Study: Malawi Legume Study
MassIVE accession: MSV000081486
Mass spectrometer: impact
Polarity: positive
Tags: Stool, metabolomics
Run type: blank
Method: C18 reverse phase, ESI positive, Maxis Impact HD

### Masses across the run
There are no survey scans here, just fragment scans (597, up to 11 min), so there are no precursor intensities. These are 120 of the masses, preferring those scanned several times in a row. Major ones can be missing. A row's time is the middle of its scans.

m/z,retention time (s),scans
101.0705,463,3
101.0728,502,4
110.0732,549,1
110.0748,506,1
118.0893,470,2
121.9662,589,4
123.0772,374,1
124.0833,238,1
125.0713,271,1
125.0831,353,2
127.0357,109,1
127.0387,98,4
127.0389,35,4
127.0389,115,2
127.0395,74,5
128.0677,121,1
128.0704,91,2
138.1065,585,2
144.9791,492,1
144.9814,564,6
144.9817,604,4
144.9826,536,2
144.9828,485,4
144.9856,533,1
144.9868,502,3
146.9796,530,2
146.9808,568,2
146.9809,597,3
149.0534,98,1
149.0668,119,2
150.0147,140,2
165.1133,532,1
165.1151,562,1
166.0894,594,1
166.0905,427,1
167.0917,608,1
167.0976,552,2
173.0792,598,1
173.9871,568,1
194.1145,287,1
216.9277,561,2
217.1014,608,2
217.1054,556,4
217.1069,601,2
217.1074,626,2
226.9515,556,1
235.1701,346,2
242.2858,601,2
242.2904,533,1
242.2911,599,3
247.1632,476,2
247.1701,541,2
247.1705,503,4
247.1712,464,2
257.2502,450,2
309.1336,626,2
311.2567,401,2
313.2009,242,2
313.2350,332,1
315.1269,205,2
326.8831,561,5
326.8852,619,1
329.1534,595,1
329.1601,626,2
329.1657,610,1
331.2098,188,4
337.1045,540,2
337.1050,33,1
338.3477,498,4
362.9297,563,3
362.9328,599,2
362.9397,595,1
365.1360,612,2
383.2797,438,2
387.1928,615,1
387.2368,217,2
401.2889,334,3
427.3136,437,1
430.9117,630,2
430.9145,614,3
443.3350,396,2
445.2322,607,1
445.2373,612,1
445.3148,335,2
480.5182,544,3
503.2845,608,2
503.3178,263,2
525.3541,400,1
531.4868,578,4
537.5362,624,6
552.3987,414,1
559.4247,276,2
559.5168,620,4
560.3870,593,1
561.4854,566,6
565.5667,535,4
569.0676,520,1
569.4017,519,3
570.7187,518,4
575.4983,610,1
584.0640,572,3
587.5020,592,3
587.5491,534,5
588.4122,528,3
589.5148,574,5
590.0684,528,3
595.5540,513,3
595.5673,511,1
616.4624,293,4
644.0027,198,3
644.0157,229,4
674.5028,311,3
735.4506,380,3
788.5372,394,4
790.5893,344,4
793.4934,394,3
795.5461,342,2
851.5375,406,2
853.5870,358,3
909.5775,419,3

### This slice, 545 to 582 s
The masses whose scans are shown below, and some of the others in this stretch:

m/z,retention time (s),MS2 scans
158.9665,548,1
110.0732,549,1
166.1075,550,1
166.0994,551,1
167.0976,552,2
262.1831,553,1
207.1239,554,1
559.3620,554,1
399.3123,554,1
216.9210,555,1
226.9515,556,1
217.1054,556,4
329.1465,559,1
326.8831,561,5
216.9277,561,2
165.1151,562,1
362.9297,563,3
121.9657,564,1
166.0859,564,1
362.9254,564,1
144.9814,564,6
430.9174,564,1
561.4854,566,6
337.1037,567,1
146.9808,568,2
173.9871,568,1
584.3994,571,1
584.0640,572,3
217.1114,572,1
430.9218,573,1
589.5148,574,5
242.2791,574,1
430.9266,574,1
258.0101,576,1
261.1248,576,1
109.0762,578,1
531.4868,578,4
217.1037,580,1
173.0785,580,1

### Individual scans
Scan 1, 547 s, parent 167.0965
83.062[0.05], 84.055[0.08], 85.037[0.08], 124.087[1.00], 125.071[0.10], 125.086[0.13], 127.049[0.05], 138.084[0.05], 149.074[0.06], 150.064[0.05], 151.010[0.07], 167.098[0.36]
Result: Neutral losses: C2H2O to 125.086.

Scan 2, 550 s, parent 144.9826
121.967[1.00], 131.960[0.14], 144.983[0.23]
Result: Reads as inorganic or metal-containing ion. Confidence 0.80.

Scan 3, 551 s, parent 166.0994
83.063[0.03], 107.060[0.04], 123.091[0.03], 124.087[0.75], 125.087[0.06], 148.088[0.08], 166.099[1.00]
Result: Formula candidates: C6H17NO2P+ 0.10. Neutral losses: H2O to 148.088.

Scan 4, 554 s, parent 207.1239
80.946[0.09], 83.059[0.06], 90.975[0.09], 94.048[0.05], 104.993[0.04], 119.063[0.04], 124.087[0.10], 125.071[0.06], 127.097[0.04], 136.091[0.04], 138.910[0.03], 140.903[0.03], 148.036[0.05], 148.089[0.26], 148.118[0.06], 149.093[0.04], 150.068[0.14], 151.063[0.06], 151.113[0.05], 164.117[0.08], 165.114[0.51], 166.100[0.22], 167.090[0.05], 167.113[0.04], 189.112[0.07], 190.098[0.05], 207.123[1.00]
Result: The ion is C10H15N4O+. This scan alone may not settle the call.

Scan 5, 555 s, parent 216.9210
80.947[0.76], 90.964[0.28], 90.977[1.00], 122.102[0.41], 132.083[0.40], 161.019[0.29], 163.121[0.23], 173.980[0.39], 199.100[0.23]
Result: Reads as salt cluster ion (C2O2ClF3Na3+). This scan alone may not settle the call. Confidence 0.93.

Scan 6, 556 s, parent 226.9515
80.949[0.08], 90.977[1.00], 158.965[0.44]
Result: Reads as salt cluster ion. Confidence 0.80.

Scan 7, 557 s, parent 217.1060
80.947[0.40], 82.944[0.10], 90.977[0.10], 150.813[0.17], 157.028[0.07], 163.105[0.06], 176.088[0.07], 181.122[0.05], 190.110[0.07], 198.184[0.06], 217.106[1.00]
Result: Reads as inorganic or metal-containing ion. This scan alone may not settle the call. Confidence 0.76.

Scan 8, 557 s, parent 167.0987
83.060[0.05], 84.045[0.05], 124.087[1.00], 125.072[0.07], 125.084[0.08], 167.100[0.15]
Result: Not annotated.

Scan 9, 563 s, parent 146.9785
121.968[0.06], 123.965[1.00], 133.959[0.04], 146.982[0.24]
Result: Reads as inorganic or metal-containing ion. Confidence 0.80.

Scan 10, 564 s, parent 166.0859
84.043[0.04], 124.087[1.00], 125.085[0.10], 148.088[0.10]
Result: Ion formula probably C9H12NO2+. This scan alone may not settle the call. Confidence 0.77.

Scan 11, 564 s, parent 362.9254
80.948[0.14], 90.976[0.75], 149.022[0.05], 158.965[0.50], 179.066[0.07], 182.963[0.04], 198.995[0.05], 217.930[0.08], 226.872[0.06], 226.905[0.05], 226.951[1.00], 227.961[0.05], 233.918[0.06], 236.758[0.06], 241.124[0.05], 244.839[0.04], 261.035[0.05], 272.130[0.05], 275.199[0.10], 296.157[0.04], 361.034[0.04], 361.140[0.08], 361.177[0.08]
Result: Reads as salt cluster ion. Confidence 0.80.

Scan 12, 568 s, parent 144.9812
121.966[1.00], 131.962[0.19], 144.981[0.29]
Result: Reads as inorganic or metal-containing ion. Confidence 0.80.

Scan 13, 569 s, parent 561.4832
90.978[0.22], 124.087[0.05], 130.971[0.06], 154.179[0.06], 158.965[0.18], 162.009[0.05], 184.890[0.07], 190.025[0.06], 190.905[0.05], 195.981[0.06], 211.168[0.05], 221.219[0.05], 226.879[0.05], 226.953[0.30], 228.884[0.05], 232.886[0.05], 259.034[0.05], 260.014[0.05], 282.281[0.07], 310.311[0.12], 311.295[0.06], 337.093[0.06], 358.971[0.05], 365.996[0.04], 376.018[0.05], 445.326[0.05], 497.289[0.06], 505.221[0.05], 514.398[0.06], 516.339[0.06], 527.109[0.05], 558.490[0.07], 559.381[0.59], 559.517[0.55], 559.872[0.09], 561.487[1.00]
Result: Ion formula probably C36H65O4+. This scan alone may not settle the call.

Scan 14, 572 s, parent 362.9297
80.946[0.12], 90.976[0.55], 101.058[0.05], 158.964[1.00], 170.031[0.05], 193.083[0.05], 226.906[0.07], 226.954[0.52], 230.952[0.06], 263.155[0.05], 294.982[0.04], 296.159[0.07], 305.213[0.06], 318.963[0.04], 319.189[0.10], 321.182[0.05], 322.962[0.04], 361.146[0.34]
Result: Reads as salt cluster ion. Confidence 0.80.

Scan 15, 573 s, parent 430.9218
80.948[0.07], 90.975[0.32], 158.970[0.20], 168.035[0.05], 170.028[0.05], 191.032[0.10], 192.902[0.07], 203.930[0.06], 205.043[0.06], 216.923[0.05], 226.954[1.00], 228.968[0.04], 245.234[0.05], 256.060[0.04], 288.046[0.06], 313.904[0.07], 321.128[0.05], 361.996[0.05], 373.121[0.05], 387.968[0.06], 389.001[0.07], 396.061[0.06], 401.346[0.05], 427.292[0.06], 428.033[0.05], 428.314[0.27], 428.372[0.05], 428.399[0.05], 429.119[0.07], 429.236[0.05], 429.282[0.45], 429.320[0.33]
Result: Reads as inorganic or metal-containing ion. This scan alone may not settle the call. Confidence 0.54.

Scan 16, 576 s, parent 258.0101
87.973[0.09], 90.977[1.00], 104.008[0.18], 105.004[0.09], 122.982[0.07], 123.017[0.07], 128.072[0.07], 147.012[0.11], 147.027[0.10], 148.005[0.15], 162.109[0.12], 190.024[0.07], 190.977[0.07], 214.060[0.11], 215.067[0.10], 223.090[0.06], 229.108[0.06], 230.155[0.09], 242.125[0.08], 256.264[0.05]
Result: Reads as inorganic or metal-containing ion. This scan alone may not settle the call. Confidence 0.52.

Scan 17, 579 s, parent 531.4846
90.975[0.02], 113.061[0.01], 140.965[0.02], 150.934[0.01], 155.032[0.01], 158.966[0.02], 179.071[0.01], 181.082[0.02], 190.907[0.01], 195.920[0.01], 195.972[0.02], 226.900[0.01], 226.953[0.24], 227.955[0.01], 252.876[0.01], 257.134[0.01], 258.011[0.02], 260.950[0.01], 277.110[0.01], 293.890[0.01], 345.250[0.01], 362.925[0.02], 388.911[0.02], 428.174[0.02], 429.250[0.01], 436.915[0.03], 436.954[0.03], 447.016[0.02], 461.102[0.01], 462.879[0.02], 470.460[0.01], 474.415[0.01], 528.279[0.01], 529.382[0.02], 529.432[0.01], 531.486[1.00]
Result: The ion is C32H64N2NaO2+. This ion alone may not settle the call.

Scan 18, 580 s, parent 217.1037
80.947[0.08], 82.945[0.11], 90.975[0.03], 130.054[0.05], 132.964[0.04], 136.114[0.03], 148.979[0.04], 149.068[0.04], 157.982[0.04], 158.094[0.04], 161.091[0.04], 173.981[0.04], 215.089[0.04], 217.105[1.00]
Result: Reads as inorganic or metal-containing ion. This scan alone may not settle the call. Confidence 0.75.

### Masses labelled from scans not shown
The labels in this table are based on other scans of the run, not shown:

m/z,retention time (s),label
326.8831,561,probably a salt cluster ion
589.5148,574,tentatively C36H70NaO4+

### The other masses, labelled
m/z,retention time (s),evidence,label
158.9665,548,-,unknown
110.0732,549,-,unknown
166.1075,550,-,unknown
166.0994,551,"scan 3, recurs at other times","unknown (perhaps background, or a peak's tail)"
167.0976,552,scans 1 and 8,unknown
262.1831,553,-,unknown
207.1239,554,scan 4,probably C10H15N4O+
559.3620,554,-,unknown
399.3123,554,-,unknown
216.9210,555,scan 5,probably a salt cluster ion
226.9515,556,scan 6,probably a salt cluster ion
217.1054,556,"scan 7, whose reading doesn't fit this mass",unknown
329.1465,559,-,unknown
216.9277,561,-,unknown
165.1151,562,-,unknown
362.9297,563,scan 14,probably a salt cluster ion
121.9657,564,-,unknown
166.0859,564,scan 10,tentatively C9H12NO2+
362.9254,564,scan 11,probably a salt cluster ion
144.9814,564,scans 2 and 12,probably an inorganic or metal-containing ion
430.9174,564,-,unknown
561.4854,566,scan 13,tentatively C36H65O4+
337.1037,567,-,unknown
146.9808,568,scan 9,probably an inorganic or metal-containing ion
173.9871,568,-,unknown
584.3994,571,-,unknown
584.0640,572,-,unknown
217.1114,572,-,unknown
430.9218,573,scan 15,probably an inorganic or metal-containing ion
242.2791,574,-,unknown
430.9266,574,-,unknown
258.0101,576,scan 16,probably an inorganic or metal-containing ion
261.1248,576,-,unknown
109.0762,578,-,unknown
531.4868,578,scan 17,probably C32H64N2NaO2+
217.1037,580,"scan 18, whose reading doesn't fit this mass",unknown
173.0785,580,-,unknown